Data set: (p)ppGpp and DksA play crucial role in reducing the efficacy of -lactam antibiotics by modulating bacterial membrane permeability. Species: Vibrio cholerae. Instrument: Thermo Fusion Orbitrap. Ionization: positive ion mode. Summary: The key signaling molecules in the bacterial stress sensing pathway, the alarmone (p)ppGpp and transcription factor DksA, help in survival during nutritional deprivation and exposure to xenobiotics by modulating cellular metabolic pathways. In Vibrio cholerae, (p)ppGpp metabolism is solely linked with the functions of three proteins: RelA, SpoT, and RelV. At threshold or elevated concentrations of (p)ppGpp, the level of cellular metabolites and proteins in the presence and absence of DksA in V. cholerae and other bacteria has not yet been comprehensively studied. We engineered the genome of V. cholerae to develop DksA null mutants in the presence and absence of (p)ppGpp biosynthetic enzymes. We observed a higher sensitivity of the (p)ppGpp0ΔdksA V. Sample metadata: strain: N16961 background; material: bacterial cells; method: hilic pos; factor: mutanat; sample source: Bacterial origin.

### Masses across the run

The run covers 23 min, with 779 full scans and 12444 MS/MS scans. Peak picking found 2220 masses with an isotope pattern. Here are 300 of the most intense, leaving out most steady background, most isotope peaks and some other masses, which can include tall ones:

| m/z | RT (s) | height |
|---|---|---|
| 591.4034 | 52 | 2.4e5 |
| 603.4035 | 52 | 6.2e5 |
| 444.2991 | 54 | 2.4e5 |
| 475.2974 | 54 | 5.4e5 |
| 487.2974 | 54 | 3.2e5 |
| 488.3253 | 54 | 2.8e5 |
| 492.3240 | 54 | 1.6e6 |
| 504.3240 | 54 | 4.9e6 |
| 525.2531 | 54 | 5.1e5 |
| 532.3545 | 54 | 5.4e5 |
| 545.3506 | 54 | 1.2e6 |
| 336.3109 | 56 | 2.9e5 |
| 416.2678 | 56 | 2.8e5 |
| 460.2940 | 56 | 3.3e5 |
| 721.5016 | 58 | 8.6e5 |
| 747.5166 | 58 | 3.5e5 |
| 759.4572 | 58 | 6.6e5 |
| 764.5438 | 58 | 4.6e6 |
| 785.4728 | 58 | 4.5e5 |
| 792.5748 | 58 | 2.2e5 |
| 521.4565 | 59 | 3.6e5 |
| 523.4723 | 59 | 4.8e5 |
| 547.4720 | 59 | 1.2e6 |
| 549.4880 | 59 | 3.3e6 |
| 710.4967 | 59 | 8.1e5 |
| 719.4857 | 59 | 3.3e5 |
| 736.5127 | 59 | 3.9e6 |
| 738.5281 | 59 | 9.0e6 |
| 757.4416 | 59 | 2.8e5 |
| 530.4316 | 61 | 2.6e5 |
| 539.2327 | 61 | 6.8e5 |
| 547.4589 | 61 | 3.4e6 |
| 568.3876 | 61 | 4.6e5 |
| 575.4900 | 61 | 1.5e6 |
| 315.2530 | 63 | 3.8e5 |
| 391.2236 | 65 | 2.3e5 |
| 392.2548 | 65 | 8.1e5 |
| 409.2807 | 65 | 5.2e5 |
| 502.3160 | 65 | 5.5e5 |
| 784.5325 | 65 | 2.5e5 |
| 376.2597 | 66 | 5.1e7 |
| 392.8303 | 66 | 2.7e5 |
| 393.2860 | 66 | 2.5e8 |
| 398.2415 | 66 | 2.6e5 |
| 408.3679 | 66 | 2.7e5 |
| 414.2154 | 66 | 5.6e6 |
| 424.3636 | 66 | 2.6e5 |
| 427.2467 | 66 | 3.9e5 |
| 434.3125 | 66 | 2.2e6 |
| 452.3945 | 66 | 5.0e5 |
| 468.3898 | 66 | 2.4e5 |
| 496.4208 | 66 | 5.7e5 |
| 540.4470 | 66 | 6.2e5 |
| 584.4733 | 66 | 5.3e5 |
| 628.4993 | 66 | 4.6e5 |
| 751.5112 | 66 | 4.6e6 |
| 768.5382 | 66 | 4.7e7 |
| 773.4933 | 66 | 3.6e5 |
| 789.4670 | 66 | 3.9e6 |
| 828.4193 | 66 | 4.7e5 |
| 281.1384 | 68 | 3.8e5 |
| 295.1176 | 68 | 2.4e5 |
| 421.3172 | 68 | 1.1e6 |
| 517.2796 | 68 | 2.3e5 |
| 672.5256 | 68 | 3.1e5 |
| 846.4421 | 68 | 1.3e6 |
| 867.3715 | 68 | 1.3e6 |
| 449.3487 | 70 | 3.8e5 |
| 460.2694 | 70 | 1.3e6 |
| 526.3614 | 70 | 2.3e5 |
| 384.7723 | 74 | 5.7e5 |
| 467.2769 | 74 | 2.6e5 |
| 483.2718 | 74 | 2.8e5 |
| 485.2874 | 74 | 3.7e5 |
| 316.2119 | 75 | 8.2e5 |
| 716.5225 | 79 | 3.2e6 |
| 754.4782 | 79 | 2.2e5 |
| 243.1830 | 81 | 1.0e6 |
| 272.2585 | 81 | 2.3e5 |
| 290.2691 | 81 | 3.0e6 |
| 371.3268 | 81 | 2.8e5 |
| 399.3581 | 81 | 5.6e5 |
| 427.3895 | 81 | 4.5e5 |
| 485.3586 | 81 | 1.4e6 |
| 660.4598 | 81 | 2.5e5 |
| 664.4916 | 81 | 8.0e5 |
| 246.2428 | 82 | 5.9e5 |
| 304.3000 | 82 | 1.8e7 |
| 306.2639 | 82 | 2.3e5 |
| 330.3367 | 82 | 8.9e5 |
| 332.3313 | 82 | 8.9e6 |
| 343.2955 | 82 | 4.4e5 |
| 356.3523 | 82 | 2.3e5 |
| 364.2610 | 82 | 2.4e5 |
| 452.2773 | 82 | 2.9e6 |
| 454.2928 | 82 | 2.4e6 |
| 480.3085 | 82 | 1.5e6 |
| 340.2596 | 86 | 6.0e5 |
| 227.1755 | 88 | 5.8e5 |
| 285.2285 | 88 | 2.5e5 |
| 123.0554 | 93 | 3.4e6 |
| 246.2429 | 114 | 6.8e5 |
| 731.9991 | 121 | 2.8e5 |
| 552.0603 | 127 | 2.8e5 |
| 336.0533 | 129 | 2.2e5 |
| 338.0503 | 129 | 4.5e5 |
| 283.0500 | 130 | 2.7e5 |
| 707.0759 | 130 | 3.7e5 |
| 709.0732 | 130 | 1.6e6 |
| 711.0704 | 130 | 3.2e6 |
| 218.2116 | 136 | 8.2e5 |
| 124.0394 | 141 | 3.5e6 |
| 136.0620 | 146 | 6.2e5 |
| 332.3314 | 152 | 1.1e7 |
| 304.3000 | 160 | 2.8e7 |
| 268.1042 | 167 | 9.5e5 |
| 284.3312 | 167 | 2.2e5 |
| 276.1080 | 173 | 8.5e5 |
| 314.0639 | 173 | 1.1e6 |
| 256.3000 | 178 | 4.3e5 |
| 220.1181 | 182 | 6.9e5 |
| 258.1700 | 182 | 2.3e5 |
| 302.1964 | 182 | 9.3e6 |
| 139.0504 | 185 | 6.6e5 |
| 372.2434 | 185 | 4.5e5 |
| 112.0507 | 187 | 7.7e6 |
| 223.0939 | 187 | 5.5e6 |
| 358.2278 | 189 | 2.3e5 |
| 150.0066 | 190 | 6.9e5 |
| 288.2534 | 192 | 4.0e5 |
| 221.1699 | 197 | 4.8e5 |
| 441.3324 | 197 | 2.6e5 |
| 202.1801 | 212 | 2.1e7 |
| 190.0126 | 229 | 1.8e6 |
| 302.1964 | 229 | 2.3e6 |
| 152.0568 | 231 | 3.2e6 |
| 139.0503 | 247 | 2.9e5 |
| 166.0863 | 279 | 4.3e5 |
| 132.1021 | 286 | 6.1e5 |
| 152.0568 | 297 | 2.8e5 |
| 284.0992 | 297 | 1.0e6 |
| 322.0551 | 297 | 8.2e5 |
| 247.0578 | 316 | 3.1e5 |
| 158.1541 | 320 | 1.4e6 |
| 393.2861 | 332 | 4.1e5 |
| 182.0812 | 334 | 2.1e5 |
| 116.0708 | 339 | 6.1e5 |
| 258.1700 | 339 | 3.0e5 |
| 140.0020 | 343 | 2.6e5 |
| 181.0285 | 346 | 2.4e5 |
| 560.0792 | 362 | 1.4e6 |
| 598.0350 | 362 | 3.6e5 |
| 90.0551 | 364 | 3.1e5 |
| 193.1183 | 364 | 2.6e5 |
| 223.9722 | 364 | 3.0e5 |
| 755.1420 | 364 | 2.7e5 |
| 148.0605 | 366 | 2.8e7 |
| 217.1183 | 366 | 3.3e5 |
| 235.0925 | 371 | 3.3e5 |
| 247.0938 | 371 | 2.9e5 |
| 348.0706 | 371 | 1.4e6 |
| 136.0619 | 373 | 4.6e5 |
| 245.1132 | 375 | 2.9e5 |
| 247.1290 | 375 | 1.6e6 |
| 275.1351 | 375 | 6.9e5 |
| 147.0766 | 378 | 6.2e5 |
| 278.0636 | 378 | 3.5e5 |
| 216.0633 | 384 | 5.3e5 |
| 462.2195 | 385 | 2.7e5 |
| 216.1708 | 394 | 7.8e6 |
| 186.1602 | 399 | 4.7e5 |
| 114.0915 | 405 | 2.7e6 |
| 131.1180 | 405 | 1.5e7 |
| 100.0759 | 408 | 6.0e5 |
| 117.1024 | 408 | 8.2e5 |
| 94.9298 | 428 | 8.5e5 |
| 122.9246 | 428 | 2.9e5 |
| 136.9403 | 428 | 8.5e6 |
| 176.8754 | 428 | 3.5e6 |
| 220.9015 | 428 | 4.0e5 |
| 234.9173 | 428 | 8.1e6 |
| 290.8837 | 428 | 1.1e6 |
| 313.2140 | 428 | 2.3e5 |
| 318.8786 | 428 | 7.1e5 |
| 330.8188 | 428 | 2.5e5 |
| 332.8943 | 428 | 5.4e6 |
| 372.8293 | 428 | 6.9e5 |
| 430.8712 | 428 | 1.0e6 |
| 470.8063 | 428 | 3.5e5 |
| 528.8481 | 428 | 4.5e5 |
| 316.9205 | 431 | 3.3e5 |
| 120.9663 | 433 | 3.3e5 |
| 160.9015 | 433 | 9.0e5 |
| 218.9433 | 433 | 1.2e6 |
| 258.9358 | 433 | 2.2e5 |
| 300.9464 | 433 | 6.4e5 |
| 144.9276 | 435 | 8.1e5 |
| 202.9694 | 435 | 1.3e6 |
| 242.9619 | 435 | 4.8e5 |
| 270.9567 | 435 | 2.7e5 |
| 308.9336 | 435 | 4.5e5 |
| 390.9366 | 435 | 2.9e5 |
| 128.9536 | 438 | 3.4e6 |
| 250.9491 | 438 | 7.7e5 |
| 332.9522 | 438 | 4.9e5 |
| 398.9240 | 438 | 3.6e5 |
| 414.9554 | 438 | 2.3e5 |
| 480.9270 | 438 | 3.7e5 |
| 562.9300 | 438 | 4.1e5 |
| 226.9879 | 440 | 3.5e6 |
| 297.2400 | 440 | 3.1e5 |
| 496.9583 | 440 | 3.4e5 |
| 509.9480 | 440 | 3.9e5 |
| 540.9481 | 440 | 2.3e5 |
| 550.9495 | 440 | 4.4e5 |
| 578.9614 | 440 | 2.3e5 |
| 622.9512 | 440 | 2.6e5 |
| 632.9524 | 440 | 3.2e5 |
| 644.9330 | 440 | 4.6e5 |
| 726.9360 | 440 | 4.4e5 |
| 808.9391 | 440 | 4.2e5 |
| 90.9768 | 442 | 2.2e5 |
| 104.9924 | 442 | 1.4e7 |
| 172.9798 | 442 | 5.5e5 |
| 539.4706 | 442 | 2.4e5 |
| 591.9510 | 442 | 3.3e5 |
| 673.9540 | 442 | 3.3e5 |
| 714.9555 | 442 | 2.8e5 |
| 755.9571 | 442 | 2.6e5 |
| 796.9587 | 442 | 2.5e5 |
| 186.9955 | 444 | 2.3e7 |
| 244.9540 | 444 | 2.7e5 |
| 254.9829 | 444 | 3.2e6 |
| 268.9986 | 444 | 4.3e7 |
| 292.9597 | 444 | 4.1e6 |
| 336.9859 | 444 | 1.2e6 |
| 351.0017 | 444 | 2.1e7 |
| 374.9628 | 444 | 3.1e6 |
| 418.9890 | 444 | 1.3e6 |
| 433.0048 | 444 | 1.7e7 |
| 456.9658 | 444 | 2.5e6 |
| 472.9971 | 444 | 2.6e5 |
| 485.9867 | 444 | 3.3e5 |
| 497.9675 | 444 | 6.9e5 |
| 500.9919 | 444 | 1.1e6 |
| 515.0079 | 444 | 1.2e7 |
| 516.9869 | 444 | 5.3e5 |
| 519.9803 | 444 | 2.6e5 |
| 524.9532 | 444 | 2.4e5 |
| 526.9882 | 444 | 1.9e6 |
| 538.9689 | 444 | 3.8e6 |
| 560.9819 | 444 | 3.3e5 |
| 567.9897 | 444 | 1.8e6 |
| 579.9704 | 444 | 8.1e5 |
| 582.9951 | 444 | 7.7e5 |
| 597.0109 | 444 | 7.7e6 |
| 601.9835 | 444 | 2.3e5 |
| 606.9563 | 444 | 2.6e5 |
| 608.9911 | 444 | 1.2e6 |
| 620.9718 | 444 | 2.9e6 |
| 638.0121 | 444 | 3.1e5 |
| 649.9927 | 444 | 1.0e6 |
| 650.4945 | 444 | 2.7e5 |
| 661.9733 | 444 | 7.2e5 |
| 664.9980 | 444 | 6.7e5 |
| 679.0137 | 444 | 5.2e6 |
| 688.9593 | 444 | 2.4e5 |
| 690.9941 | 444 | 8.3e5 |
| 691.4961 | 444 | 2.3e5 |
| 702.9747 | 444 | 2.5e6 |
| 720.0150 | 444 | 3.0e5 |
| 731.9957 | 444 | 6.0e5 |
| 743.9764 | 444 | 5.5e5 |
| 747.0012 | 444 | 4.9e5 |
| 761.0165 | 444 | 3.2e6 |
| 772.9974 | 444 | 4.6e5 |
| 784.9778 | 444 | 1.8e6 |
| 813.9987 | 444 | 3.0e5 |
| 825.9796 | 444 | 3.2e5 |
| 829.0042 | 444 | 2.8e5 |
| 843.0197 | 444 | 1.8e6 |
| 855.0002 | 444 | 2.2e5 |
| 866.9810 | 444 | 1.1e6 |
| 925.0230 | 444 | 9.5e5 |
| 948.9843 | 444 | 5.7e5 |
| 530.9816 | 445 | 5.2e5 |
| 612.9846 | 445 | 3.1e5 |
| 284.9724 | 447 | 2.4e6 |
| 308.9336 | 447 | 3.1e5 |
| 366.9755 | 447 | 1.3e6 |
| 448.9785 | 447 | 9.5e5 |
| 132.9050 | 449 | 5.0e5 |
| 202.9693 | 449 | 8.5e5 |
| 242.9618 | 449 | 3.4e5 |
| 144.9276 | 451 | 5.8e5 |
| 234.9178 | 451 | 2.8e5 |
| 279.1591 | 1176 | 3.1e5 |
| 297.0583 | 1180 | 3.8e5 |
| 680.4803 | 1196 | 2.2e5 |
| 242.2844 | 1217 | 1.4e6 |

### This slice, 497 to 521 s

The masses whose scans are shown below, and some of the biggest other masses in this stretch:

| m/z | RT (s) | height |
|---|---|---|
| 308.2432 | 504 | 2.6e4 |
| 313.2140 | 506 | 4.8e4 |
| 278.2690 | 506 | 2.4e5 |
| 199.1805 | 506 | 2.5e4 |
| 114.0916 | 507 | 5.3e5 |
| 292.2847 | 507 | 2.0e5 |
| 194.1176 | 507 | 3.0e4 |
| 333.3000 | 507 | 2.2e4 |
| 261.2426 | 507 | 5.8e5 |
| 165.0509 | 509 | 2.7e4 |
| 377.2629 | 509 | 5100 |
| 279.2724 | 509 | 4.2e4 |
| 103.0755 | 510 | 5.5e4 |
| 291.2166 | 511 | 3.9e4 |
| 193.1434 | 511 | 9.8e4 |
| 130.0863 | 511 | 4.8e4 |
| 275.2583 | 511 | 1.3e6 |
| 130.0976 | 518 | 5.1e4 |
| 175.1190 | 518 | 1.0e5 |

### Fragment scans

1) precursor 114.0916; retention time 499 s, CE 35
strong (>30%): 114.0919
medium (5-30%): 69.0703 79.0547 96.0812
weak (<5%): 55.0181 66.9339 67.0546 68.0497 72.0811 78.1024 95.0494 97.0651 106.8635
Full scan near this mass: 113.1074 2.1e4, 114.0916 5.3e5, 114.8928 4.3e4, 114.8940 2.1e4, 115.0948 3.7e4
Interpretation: Composition C6H12NO+; not identified further. (p = 1.00).
Peak assignments: 55.0181 C3H3O+ (loss of C3H9N); 67.0546 C5H7+ (loss of CH5NO); 68.0497 C4H6N+ (loss of C2H6O); 69.0703 C5H9+ (loss of CH3NO); 72.0811 C4H10N+ (loss of C2H2O); 79.0547 C6H7+ (loss of H2O + NH3); 96.0812 C6H10N+ (loss of H2O); 97.0651 C6H9O+ (loss of NH3); 114.0919 precursor

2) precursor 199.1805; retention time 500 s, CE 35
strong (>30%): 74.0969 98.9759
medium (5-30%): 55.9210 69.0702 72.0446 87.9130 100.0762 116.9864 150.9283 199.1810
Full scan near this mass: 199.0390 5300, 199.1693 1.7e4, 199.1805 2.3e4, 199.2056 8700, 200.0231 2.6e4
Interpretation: Ion C11H23N2O+, likely [M+H]+ of C11H22N2O; structure open. (p = 0.92).
Ranked candidates for C11H22N2O [M+H]+: 3-cyclohexyl-1,1-diethylurea, CCN(CC)C(=O)NC1CCCCC1 (14%); other (86%)
Peak assignments: 69.0702 C5H9+; 72.0446 C3H6NO+; 74.0969 C4H12N+; 100.0762 C5H10NO+ (loss of C6H13N); 199.1810 precursor

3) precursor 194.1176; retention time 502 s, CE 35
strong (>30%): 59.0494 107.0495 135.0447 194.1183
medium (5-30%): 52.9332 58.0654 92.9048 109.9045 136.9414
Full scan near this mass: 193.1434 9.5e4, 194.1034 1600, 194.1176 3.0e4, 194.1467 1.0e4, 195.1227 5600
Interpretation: Composition C11H16NO2+; not identified further. (p = 1.00).
Peak assignments: 58.0654 C3H8N+; 59.0494 C3H7O+; 107.0495 C7H7O+ (loss of C4H9NO); 135.0447 C8H7O2+ (loss of C3H9N); 194.1183 precursor

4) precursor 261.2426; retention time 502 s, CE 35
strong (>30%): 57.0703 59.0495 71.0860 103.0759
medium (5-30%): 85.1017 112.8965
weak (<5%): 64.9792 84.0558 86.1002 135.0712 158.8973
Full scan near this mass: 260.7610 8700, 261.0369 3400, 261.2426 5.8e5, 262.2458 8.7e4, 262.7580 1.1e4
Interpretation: Ion C15H33O3+, likely [M+H]+ of C15H32O3; structure open. (p = 0.97).
Ranked candidates for C15H32O3 [M+H]+: 1-[2-(2-methoxyethoxy)ethoxy]decane, CCCCCCCCCCOCCOCCOC (45%); other (55%)
Peak assignments: 57.0703 C4H9+; 59.0495 C3H7O+; 71.0860 C5H11+; 85.1017 C6H13+; 103.0759 C5H11O2+

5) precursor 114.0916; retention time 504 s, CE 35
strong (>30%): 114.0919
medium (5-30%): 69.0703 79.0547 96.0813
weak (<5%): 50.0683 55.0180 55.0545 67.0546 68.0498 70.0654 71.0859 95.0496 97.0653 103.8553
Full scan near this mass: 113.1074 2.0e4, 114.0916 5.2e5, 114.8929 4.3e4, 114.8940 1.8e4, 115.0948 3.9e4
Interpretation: Composition C6H12NO+; not identified further. (p = 1.00).
Peak assignments: 55.0180 C3H3O+ (loss of C3H9N); 55.0545 C4H7+ (loss of C2H5NO); 67.0546 C5H7+ (loss of CH5NO); 68.0498 C4H6N+ (loss of C2H6O); 69.0703 C5H9+ (loss of CH3NO); 70.0654 C4H8N+ (loss of C2H4O); 71.0859 C5H11+ (loss of HNCO); 79.0547 C6H7+ (loss of H2O + NH3); 96.0813 C6H10N+ (loss of H2O); 97.0653 C6H9O+ (loss of NH3); 114.0919 precursor

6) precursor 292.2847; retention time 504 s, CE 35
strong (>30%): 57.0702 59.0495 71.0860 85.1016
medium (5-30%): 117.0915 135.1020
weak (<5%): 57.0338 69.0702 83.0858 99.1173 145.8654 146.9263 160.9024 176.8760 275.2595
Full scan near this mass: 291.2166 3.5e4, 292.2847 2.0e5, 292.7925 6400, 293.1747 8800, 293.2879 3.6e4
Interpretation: Ion C16H38NO3+, likely [M+NH4]+ of C16H34O3; structure open. (p = 0.95).
Peak assignments: 57.0702 C4H9+; 59.0495 C3H7O+; 71.0860 C5H11+; 85.1016 C6H13+; 117.0915 C6H13O2+; 135.1020 C6H15O3+

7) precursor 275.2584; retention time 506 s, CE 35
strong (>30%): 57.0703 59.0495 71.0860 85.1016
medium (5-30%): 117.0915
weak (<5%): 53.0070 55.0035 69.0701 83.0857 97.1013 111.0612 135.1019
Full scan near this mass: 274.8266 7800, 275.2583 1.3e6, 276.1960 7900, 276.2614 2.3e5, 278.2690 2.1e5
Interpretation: Ion C16H35O3+, likely [M+H]+ of C16H34O3; structure open. (p = 0.99).
Ranked candidates for C16H34O3 [M+H]+: 1-(1-decoxypropan-2-yloxy)propan-2-ol, CCCCCCCCCCOCC(C)OCC(C)O (11%); CC(C)CCCC(C)CCOCC(C)OCC(C)O (in silico) (8%); other (81%)
Peak assignments: 57.0703 C4H9+; 59.0495 C3H7O+; 69.0701 C5H9+; 71.0860 C5H11+; 85.1016 C6H13+; 117.0915 C6H13O2+

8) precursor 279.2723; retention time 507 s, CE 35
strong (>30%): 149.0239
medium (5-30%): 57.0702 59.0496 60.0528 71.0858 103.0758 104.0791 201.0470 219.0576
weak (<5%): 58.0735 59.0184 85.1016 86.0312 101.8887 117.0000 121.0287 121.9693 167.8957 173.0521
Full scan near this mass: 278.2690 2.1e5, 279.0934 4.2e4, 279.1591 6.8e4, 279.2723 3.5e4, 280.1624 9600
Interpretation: Composition C15H36NO3+; not identified further. The selected precursor is its M+1 isotope peak. The spectrum may be mixed.

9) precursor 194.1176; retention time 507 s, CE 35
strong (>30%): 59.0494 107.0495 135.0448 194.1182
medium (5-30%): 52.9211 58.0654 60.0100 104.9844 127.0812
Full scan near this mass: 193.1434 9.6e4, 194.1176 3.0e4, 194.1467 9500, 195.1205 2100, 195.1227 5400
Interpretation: Composition C11H16NO2+; not identified further. (p = 1.00).
Peak assignments: 58.0654 C3H8N+; 59.0494 C3H7O+; 107.0495 C7H7O+ (loss of C4H9NO); 135.0448 C8H7O2+ (loss of C3H9N); 194.1182 precursor

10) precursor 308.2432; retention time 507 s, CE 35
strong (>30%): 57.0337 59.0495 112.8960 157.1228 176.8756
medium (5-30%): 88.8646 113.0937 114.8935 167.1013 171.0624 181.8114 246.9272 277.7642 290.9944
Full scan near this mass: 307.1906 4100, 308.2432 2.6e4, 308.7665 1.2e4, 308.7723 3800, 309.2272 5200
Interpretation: Best ion formula, uncertain: C15H34NO5+. This ion alone may not settle the call. Some main peaks are unassigned, so the spectrum may be mixed.

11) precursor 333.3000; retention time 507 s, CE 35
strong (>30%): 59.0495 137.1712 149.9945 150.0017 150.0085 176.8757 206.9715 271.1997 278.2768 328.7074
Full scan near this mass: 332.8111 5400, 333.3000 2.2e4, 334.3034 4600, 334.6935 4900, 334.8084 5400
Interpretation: Best ion formula, uncertain: C19H41O4+. This scan alone may not settle the call. Some main peaks are unassigned, so the spectrum may be mixed.

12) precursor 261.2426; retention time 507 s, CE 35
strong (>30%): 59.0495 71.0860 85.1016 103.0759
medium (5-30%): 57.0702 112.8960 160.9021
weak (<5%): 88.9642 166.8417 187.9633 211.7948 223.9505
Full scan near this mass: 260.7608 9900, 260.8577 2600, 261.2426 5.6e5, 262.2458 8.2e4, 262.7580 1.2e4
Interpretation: Ion C15H33O3+, likely [M+H]+ of C15H32O3; structure open. (p = 0.97).
Ranked candidates for C15H32O3 [M+H]+: 1-[2-(2-methoxyethoxy)ethoxy]decane, CCCCCCCCCCOCCOCCOC (45%); other (55%)
Peak assignments: 57.0702 C4H9+; 59.0495 C3H7O+; 71.0860 C5H11+; 85.1016 C6H13+; 103.0759 C5H11O2+

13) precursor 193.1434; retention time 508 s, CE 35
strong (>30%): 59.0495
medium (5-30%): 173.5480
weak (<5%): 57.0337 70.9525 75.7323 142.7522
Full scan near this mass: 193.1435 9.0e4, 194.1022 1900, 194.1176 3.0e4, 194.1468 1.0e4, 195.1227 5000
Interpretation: Composition C9H21O4+; not identified further. (p = 0.98).
Peak assignments: 59.0495 C3H7O+

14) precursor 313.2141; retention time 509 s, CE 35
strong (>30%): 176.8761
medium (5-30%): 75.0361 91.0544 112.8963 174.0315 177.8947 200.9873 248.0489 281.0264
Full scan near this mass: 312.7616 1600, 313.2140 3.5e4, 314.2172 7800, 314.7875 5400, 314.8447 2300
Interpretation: Composition C16H34KO3+; not identified further. This ion alone may not settle the call. Some main peaks are unassigned, so the spectrum may be mixed.

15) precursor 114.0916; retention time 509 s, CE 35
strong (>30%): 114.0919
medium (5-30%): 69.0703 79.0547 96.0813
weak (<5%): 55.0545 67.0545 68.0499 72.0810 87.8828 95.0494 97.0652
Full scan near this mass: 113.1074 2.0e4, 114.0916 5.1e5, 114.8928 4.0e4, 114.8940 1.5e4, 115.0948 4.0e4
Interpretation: Composition C6H12NO+; not identified further. (p = 1.00).
Peak assignments: 55.0545 C4H7+ (loss of C2H5NO); 67.0545 C5H7+ (loss of CH5NO); 68.0499 C4H6N+ (loss of C2H6O); 69.0703 C5H9+ (loss of CH3NO); 72.0810 C4H10N+ (loss of C2H2O); 79.0547 C6H7+ (loss of H2O + NH3); 96.0813 C6H10N+ (loss of H2O); 97.0652 C6H9O+ (loss of NH3); 114.0919 precursor

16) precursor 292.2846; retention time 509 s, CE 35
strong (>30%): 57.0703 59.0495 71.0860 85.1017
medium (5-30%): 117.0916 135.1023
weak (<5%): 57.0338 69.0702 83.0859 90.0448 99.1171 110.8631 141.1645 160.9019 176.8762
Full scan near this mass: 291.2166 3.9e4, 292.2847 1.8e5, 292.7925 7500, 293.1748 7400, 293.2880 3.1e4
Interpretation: Ion C16H38NO3+, likely [M+NH4]+ of C16H34O3; structure open. (p = 0.95).
Peak assignments: 57.0703 C4H9+; 59.0495 C3H7O+; 71.0860 C5H11+; 85.1017 C6H13+; 117.0916 C6H13O2+; 135.1023 C6H15O3+

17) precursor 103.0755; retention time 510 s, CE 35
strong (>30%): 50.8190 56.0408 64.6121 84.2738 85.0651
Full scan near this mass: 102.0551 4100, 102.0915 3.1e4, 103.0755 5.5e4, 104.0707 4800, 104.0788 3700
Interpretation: Composition C5H11O2+; not identified further. This scan alone may not settle the call. Some main peaks are unassigned, so the spectrum may be mixed.

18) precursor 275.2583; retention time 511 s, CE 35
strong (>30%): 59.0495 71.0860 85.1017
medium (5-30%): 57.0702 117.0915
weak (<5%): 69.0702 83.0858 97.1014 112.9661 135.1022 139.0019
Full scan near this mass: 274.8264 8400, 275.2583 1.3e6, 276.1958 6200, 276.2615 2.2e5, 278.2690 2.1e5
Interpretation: Ion C16H35O3+, likely [M+H]+ of C16H34O3; structure open. (p = 0.99).
Ranked candidates for C16H34O3 [M+H]+: 1-(1-decoxypropan-2-yloxy)propan-2-ol, CCCCCCCCCCOCC(C)OCC(C)O (11%); CC(C)CCCC(C)CCOCC(C)OCC(C)O (in silico) (8%); other (81%)
Peak assignments: 57.0702 C4H9+; 59.0495 C3H7O+; 69.0702 C5H9+; 71.0860 C5H11+; 85.1017 C6H13+; 117.0915 C6H13O2+

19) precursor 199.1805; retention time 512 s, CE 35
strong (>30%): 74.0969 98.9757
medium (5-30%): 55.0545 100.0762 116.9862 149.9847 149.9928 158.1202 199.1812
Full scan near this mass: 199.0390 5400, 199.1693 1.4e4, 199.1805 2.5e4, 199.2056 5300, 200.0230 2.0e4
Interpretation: Ion C11H23N2O+, likely [M+H]+ of C11H22N2O; structure open. (p = 0.89) The spectrum may be mixed.
Ranked candidates for C11H22N2O [M+H]+: 3-cyclohexyl-1,1-diethylurea, CCN(CC)C(=O)NC1CCCCC1 (13%); other (87%)
Peak assignments: 55.0545 C4H7+; 74.0969 C4H12N+; 100.0762 C5H10NO+ (loss of C6H13N); 199.1812 precursor

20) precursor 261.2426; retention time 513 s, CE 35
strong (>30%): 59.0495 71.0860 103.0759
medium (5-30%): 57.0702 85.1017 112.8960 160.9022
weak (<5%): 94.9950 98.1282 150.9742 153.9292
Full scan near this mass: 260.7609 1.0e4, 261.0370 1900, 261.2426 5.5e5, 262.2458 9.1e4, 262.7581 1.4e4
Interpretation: Ion C15H33O3+, likely [M+H]+ of C15H32O3; structure open. (p = 0.97).
Ranked candidates for C15H32O3 [M+H]+: 1-[2-(2-methoxyethoxy)ethoxy]decane, CCCCCCCCCCOCCOCCOC (45%); other (55%)
Peak assignments: 57.0702 C4H9+; 59.0495 C3H7O+; 71.0860 C5H11+; 85.1017 C6H13+; 103.0759 C5H11O2+

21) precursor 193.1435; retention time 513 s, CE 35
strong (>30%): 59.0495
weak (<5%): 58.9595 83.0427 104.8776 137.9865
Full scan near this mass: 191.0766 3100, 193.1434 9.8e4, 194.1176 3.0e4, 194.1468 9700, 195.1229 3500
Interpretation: Composition C9H21O4+; not identified further. (p = 0.97).
Peak assignments: 59.0495 C3H7O+

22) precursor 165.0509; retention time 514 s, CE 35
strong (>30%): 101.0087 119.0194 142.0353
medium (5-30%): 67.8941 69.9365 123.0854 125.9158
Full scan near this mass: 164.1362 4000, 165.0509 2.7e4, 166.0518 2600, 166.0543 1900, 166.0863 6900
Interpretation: Likely magnesium adduct ion: MgC6H9N2O2+. (p = 0.65)

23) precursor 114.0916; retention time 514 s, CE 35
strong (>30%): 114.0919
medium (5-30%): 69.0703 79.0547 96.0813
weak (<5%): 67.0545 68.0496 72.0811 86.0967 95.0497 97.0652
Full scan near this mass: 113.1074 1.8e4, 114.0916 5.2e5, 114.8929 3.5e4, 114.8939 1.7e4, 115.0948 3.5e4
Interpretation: C6H11NO, seen as [M+H]+. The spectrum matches Caprolactam, O=C1CCCCCN1 (MSI level 2).
Peak assignments: 67.0545 C5H7+ (loss of CH5NO); 68.0496 C4H6N+ (loss of C2H6O); 69.0703 C5H9+ (loss of CH3NO); 72.0811 C4H10N+ (loss of C2H2O); 79.0547 C6H7+ (loss of H2O + NH3); 86.0967 C5H12N+ (loss of CO); 96.0813 C6H10N+ (loss of H2O); 97.0652 C6H9O+ (loss of NH3); 114.0919 precursor

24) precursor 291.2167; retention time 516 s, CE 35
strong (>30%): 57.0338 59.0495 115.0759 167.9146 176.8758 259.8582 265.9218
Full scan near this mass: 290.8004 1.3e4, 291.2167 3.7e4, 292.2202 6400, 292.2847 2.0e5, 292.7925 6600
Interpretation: Best ion formula, uncertain: C15H31O5+. Some main peaks are unassigned, so the spectrum may be mixed.

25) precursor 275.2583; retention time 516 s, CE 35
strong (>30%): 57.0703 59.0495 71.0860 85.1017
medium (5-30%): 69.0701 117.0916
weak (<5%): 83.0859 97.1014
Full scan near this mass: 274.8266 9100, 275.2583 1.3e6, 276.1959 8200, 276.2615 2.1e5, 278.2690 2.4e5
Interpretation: Ion C16H35O3+, likely [M+H]+ of C16H34O3; structure open. (p = 0.99).
Ranked candidates for C16H34O3 [M+H]+: 1-(1-decoxypropan-2-yloxy)propan-2-ol, CCCCCCCCCCOCC(C)OCC(C)O (11%); CC(C)CCCC(C)CCOCC(C)OCC(C)O (in silico) (8%); other (81%)
Peak assignments: 57.0703 C4H9+; 59.0495 C3H7O+; 69.0701 C5H9+; 71.0860 C5H11+; 85.1017 C6H13+; 117.0916 C6H13O2+

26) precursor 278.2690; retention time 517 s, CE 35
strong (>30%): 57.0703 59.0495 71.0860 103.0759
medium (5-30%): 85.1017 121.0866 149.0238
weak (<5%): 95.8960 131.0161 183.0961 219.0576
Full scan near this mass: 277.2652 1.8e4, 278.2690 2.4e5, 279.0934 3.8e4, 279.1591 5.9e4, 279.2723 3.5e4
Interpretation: [M+NH4]+ of C15H32O3; a weak lead is 1-[2-(2-methoxyethoxy)ethoxy]decane, CCCCCCCCCCOCCOCCOC or something close to it. (p = 0.52). Likely class: Organooxygen compounds.
Peak assignments: 57.0703 C4H9+; 59.0495 C3H7O+; 71.0860 C5H11+; 85.1017 C6H13+; 103.0759 C5H11O2+; 121.0866 C5H13O3+

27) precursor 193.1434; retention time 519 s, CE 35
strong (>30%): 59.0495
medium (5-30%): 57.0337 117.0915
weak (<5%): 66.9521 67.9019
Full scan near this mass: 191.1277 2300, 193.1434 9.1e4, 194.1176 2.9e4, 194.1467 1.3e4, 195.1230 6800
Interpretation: Ion C9H21O4+, likely [M+H]+ of C9H20O4; structure open. (p = 0.98).
Ranked candidates for C9H20O4 [M+H]+: 2-[2-(2-hydroxypropoxy)propoxy]propan-1-ol, CC(O)COC(C)COC(C)CO (11%); 3-[3-(3-hydroxypropoxy)propoxy]propan-1-ol, OCCCOCCCOCCCO (11%); 1-[2-(2-hydroxypropoxy)propoxy]propan-2-ol, CC(O)COCC(C)OCC(C)O (5%); other (73%)
Peak assignments: 57.0337 C3H5O+; 59.0495 C3H7O+; 117.0915 C6H13O2+ (loss of C3H8O2)

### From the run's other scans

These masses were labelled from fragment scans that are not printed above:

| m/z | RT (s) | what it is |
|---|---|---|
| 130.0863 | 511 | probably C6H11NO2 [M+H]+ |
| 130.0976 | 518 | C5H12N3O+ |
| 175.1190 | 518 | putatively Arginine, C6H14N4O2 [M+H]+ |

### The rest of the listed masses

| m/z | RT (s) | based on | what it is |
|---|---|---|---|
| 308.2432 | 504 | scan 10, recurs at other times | tentatively C15H34NO5+ (the spectrum may be mixed) (perhaps background, or a peak's tail) |
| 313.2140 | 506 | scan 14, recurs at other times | probably C16H34KO3+ (the spectrum may be mixed) (perhaps background, or a peak's tail) |
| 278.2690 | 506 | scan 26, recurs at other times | tentatively 1-[2-(2-methoxyethoxy)ethoxy]decane or an isomer, C15H32O3 [M+NH4]+, usually a lab contaminant (perhaps background, or a peak's tail) |
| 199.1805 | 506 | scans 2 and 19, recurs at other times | probably C11H22N2O [M+H]+ (perhaps background, or a peak's tail) |
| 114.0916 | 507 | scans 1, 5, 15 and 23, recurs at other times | putatively Caprolactam, C6H11NO [M+H]+, usually a lab contaminant (perhaps background, or a peak's tail) |
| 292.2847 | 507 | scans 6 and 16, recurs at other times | probably C16H34O3 [M+NH4]+ (perhaps background, or a peak's tail) |
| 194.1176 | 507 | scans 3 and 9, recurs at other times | C11H16NO2+ (perhaps background, or a peak's tail) |
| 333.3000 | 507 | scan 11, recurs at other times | tentatively C19H41O4+ (the spectrum may be mixed) (perhaps background, or a peak's tail) |
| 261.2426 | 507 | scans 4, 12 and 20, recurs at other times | probably C15H32O3 [M+H]+ (perhaps background, or a peak's tail) |
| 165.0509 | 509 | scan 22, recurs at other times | probably a magnesium adduct ion (perhaps background, or a peak's tail) |
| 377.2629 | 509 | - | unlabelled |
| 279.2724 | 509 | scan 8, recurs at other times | perhaps an isotope peak of C15H36NO3+ (perhaps background, or a peak's tail) |
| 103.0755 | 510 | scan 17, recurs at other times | probably C5H11O2+ (the spectrum may be mixed) (perhaps background, or a peak's tail) |
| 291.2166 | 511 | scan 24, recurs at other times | tentatively C15H31O5+ (the spectrum may be mixed) (perhaps background, or a peak's tail) |
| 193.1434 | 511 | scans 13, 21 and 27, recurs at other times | probably C9H20O4 [M+H]+ (perhaps background, or a peak's tail) |
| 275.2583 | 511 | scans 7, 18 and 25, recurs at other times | probably C16H34O3 [M+H]+ (perhaps background, or a peak's tail) |